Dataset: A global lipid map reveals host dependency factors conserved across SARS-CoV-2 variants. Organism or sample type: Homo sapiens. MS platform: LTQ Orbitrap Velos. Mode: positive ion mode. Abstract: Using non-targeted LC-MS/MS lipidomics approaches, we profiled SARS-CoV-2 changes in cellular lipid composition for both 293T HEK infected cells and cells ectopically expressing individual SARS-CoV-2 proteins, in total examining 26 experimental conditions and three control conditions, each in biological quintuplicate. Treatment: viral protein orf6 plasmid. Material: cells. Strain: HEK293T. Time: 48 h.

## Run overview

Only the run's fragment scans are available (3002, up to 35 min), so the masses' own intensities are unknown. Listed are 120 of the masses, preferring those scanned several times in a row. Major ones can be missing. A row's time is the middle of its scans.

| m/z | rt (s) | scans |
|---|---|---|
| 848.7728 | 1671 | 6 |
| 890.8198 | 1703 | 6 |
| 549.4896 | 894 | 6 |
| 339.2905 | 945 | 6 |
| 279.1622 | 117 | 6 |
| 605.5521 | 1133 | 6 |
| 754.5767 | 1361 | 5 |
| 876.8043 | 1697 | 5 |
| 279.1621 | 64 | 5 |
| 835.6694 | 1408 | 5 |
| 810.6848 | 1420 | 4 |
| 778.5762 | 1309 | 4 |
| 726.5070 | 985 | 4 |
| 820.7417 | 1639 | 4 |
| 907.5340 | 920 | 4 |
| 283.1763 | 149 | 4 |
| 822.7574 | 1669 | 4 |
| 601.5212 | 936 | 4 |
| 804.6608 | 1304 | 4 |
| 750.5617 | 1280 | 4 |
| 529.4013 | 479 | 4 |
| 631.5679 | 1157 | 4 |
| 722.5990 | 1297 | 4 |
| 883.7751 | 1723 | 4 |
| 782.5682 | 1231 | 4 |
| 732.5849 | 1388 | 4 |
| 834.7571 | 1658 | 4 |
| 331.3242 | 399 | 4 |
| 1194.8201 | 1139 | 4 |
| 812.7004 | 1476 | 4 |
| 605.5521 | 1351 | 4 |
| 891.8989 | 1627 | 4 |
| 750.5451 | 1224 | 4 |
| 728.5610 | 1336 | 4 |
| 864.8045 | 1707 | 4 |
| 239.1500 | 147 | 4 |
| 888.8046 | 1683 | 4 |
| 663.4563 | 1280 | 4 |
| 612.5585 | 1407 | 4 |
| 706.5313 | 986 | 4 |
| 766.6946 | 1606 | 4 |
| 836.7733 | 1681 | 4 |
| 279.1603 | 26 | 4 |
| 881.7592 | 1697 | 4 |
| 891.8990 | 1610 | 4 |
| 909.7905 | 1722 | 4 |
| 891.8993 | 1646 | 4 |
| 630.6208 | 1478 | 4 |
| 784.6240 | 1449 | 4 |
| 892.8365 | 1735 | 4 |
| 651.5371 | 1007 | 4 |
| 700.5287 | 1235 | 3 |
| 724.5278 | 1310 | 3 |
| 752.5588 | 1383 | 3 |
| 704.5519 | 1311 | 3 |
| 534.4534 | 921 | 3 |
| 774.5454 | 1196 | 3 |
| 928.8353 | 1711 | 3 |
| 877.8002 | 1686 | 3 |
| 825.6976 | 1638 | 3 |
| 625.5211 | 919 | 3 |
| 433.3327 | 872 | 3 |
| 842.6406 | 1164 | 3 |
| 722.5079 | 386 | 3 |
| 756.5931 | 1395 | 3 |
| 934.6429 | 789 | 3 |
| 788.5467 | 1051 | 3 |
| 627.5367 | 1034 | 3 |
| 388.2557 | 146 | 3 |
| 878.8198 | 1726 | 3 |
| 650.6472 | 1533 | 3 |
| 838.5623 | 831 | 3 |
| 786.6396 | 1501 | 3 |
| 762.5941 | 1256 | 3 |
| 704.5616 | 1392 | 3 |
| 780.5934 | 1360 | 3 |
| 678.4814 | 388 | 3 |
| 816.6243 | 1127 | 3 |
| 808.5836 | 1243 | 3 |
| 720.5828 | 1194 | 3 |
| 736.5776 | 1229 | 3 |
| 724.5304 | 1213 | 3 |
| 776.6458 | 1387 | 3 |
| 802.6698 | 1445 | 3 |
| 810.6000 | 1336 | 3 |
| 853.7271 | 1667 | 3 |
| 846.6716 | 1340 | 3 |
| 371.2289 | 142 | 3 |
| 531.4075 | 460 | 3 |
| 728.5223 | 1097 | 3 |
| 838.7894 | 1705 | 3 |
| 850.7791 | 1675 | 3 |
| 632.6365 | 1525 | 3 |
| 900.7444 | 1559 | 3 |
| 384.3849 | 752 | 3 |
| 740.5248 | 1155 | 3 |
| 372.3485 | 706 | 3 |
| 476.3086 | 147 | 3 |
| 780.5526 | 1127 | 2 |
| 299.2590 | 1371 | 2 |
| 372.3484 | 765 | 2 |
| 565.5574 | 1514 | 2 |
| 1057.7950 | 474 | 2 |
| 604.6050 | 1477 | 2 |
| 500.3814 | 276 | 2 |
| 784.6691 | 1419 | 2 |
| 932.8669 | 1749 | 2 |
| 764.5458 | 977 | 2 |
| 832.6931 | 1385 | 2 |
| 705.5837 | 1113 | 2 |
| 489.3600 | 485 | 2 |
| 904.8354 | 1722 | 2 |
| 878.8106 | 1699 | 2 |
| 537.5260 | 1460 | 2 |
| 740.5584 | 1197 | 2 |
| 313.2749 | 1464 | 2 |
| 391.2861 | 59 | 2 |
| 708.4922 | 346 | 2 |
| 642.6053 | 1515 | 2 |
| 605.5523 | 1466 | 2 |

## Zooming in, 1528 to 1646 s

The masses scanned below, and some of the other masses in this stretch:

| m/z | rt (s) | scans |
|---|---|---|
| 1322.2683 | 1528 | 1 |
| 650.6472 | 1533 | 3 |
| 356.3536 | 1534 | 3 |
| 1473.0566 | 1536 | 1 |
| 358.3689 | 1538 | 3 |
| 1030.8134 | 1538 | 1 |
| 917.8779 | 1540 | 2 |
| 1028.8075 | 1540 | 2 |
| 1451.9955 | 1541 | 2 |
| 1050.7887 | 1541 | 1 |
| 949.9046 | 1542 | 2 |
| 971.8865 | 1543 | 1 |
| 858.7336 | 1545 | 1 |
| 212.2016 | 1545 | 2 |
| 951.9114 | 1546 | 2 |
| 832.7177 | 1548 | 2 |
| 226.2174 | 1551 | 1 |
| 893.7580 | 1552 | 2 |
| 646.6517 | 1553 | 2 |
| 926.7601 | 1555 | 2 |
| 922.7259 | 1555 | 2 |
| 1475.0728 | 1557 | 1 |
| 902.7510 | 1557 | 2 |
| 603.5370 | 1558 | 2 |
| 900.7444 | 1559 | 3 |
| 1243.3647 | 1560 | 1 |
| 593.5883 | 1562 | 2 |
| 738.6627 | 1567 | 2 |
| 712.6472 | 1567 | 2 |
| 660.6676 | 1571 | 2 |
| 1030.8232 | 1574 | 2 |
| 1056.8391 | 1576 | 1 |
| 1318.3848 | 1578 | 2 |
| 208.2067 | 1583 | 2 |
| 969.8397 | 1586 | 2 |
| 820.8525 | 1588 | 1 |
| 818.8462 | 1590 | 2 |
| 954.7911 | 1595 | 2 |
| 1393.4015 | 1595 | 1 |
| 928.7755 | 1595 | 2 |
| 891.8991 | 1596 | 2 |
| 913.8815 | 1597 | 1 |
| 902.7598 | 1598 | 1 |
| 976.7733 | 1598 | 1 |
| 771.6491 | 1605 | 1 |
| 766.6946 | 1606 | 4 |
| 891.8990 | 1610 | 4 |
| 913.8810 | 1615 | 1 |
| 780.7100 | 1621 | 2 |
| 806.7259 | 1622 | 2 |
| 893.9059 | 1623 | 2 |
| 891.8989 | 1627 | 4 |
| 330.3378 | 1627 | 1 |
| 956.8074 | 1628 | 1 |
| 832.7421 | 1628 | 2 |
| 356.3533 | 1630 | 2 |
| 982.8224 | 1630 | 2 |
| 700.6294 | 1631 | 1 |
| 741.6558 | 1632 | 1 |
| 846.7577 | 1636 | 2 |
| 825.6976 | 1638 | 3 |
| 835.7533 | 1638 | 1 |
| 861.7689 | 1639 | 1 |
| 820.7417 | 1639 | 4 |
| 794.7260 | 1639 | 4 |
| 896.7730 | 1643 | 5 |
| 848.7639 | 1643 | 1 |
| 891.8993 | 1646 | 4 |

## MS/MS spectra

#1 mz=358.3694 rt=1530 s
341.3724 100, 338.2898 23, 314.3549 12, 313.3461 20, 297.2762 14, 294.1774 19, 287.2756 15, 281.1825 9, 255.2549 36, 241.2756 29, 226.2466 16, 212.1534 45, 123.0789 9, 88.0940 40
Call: Ion formula probably C22H48NO2+. Some main peaks are unassigned, so the spectrum may be mixed.

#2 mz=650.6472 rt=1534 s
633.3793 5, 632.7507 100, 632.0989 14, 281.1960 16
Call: Ion formula probably C42H84NO3+. This scan alone may not settle the call. Some main peaks are unassigned, so the spectrum may be mixed.

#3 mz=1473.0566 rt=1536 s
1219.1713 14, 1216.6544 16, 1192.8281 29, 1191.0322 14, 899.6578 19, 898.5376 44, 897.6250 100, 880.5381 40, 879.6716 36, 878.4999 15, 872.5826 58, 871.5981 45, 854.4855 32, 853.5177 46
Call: Ion formula probably C81H152NO17P2+. Some main peaks are unassigned, so the spectrum may be mixed.

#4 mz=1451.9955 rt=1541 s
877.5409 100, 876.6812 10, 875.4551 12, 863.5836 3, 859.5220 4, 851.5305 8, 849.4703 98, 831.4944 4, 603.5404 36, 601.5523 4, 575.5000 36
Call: Ion formula probably C79H146NaO17P2+. This scan alone may not settle the call. Some main peaks are unassigned, so the spectrum may be mixed.

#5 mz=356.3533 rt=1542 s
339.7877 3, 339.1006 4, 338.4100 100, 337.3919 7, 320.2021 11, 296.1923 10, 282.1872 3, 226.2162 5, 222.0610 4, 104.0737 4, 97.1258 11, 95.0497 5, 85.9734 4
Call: Ion formula probably C22H46NO2+. Some main peaks are unassigned, so the spectrum may be mixed.

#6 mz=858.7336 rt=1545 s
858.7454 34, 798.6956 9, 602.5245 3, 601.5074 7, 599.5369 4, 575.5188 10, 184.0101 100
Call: Ion formula probably C50H101NO7P+. This scan alone may not settle the call. Some main peaks are unassigned, so the spectrum may be mixed.

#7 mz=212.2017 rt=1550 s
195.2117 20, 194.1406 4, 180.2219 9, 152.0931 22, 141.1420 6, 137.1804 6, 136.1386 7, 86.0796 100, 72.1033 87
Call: Ion formula probably C13H26NO+. This scan alone may not settle the call. Some main peaks are unassigned, so the spectrum may be mixed.

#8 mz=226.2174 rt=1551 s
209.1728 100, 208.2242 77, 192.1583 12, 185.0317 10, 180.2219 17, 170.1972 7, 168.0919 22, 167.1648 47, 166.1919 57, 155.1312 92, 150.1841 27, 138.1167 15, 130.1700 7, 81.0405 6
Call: Ion formula probably C14H28NO+. This scan alone may not settle the call. Some main peaks are unassigned, so the spectrum may be mixed.

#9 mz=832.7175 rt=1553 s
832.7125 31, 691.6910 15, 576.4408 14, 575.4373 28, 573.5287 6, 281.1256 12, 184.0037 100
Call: Ion formula probably C48H99NO7P+. This scan alone may not settle the call.

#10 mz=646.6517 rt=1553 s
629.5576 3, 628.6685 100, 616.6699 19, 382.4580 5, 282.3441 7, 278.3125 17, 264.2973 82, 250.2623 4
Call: Composition C43H84NO2+; not identified further. This scan alone may not settle the call. Some main peaks are unassigned, so the spectrum may be mixed.

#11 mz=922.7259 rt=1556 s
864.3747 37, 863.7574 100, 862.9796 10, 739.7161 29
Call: Ion formula probably C52H102NNaO8P+. This ion alone may not settle the call.

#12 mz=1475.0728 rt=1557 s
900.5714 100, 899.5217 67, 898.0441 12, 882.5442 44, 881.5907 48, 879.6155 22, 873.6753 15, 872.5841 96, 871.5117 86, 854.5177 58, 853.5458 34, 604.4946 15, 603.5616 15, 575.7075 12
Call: Ion formula probably C81H154NO17P2+. Some main peaks are unassigned, so the spectrum may be mixed.

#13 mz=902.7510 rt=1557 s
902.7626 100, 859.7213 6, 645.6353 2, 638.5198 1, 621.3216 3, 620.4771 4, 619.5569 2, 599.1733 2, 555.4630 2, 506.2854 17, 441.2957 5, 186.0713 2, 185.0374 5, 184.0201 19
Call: Ion formula probably C52H103NO8P+. The selected precursor is its M+2 isotope peak.

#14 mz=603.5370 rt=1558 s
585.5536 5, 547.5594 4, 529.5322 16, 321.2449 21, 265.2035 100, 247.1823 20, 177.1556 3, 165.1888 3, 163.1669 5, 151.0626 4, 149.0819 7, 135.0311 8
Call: Composition C39H71O4+; not identified further. This scan alone may not settle the call. Some main peaks are unassigned, so the spectrum may be mixed.

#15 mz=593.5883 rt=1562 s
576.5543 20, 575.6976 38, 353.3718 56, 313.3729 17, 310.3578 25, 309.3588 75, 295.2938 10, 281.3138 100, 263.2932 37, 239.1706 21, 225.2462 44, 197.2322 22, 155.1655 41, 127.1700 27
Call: Ion formula probably C39H77O3+. This ion alone may not settle the call. Some main peaks are unassigned, so the spectrum may be mixed.

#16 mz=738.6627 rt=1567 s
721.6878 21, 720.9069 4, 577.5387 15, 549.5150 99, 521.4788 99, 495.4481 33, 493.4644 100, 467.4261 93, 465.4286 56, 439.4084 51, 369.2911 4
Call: Ion formula probably C45H88NO6+.

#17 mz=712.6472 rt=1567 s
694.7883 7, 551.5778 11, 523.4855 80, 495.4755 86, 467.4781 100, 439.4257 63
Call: Ion formula probably C43H86NO6+. This scan alone may not settle the call.

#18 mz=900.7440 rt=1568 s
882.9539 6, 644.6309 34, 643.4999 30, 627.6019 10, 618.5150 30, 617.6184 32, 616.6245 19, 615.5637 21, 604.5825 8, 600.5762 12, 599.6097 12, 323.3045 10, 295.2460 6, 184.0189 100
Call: Composition C52H103NO8P+; not identified further. This scan alone may not settle the call.

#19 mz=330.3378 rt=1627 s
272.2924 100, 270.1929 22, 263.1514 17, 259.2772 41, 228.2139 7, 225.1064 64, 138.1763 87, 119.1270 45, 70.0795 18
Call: Ion formula probably C20H44NO2+. Some main peaks are unassigned, so the spectrum may be mixed.

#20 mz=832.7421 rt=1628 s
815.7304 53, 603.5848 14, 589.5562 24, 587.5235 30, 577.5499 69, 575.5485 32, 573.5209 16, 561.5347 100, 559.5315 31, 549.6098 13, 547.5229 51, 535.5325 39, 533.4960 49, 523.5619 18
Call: Ion formula probably C52H98NO6+.

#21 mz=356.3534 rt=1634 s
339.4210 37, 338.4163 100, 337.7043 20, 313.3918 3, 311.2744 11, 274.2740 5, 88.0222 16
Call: Composition C22H46NO2+; not identified further. Some main peaks are unassigned, so the spectrum may be mixed.

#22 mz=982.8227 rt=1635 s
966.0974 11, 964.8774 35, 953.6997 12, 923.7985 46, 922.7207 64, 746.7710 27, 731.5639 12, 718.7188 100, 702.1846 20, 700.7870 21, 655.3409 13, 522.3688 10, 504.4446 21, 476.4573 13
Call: Composition C58H113NO8P+; not identified further. This ion alone may not settle the call.

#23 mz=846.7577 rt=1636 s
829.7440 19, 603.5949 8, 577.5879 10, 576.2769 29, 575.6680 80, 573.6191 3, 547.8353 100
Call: Ion formula probably C53H100NO6+. This scan alone may not settle the call. Some main peaks are unassigned, so the spectrum may be mixed.

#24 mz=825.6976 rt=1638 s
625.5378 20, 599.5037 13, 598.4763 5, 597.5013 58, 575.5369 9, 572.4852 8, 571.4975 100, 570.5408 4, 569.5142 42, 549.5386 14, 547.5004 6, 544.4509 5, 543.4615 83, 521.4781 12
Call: Composition C51H94NaO6+; not identified further. This scan alone may not settle the call.

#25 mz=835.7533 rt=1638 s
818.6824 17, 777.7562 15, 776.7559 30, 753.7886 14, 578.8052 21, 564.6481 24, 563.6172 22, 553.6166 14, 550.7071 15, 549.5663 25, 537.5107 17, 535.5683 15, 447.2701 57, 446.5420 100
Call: Ion formula probably C51H99N2O6+. This ion alone may not settle the call.

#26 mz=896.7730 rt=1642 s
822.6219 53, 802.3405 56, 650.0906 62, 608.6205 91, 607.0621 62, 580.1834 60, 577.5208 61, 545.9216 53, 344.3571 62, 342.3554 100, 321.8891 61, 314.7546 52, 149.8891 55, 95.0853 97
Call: Ion formula probably C57H102NO6+.

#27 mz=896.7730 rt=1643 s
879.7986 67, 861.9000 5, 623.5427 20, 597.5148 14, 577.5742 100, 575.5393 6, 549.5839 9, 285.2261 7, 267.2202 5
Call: Ion C57H102NO6+, likely [M+NH4]+ of C57H98O6; structure open. Confidence 0.81. Class: Glycerolipids.
Annotated peaks: m/z 623.5427 C42H71O3+; m/z 597.5148 C39H67NO3+•; m/z 577.5742 C42H73+

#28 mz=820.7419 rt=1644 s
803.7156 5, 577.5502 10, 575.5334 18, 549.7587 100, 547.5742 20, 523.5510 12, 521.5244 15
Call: Composition C51H98NO6+; not identified further. This scan alone may not settle the call. Some main peaks are unassigned, so the spectrum may be mixed.

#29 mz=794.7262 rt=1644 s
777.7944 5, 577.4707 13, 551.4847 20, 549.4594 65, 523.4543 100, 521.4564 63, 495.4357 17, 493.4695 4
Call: Ion formula probably C49H96NO6+. This scan alone may not settle the call.

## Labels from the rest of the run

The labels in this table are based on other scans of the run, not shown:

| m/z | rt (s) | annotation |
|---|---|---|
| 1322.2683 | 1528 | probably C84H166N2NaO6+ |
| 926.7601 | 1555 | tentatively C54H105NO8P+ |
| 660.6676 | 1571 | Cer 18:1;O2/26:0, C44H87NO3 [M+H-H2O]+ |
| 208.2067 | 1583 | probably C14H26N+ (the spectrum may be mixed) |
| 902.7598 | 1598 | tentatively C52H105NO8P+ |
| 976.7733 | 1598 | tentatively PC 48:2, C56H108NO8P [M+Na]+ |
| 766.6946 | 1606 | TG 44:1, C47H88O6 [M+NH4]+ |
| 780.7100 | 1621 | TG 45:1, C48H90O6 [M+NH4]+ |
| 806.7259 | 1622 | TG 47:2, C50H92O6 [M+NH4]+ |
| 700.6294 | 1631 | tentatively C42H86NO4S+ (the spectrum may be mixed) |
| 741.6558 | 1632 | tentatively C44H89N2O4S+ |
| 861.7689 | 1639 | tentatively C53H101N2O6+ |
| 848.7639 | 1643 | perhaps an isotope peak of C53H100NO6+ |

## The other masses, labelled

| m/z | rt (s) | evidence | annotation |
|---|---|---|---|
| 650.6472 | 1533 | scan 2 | tentatively C42H84NO3+ (the spectrum may be mixed) |
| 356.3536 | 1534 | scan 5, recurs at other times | tentatively C22H46NO2+ (the spectrum may be mixed) (perhaps background, or a peak's tail) |
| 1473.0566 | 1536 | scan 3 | tentatively C81H152NO17P2+ (the spectrum may be mixed) |
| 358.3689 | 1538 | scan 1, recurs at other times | tentatively C22H48NO2+ (the spectrum may be mixed) (perhaps background, or a peak's tail) |
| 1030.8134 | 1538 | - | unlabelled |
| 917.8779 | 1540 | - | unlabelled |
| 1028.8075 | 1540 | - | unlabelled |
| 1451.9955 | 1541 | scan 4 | tentatively C79H146NaO17P2+ (the spectrum may be mixed) |
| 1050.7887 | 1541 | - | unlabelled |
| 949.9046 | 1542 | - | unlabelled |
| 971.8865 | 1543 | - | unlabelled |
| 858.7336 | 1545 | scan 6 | tentatively C50H101NO7P+ (the spectrum may be mixed) |
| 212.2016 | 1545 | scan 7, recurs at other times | tentatively C13H26NO+ (the spectrum may be mixed) (perhaps background, or a peak's tail) |
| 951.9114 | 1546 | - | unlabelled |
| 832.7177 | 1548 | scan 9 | tentatively C48H99NO7P+ |
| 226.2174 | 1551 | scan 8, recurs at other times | tentatively C14H28NO+ (the spectrum may be mixed) (perhaps background, or a peak's tail) |
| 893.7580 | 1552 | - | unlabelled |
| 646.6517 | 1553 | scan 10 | probably C43H84NO2+ (the spectrum may be mixed) |
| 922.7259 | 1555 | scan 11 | tentatively C52H102NNaO8P+ |
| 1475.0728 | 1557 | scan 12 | tentatively C81H154NO17P2+ (the spectrum may be mixed) |
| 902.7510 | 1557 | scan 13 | perhaps an isotope peak of C52H103NO8P+ |
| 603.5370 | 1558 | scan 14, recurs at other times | probably C39H71O4+ (the spectrum may be mixed) (perhaps background, or a peak's tail) |
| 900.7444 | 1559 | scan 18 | probably C52H103NO8P+ |
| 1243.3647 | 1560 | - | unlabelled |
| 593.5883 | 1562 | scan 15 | tentatively C39H77O3+ (the spectrum may be mixed) |
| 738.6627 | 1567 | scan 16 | tentatively C45H88NO6+ |
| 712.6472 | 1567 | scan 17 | tentatively C43H86NO6+ |
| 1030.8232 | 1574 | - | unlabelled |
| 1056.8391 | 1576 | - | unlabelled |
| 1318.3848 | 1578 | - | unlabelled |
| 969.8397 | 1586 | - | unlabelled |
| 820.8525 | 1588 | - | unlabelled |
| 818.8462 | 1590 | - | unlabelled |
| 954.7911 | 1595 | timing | probably [M+H]+ of the molecule that gives 976.7733 (tentatively PC 48:2) |
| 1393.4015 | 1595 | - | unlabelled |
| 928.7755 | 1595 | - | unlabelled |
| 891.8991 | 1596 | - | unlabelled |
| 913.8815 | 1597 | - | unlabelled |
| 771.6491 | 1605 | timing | probably [M+Na]+ of the molecule that gives 766.6946 (TG 44:1) |
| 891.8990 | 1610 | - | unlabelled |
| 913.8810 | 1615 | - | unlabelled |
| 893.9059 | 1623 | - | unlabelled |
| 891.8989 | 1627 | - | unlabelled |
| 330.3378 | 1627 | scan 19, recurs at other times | tentatively C20H44NO2+ (the spectrum may be mixed) (perhaps background, or a peak's tail) |
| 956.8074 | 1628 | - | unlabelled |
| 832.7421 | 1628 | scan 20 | tentatively C52H98NO6+ |
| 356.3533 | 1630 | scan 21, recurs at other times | probably C22H46NO2+ (the spectrum may be mixed) (perhaps background, or a peak's tail) |
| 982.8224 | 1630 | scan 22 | probably C58H113NO8P+ |
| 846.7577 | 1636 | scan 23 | tentatively C53H100NO6+ (the spectrum may be mixed) |
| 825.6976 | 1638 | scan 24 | probably C51H94NaO6+ |
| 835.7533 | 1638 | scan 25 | tentatively C51H99N2O6+ |
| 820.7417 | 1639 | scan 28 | probably C51H98NO6+ (the spectrum may be mixed) |
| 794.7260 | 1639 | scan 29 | tentatively C49H96NO6+ |
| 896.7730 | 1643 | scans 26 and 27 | probably C57H98O6 [M+NH4]+ |
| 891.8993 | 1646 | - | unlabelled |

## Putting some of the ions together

- At 1598 s, 2 masses probably come from one molecule, tentatively PC 48:2 (C56H108NO8P): 976.7733 [M+Na]+ and 954.7911 [M+H]+.
- At 1606 s, 2 masses probably come from one molecule, TG 44:1 (C47H88O6): 766.6946 [M+NH4]+ and 771.6491 [M+Na]+.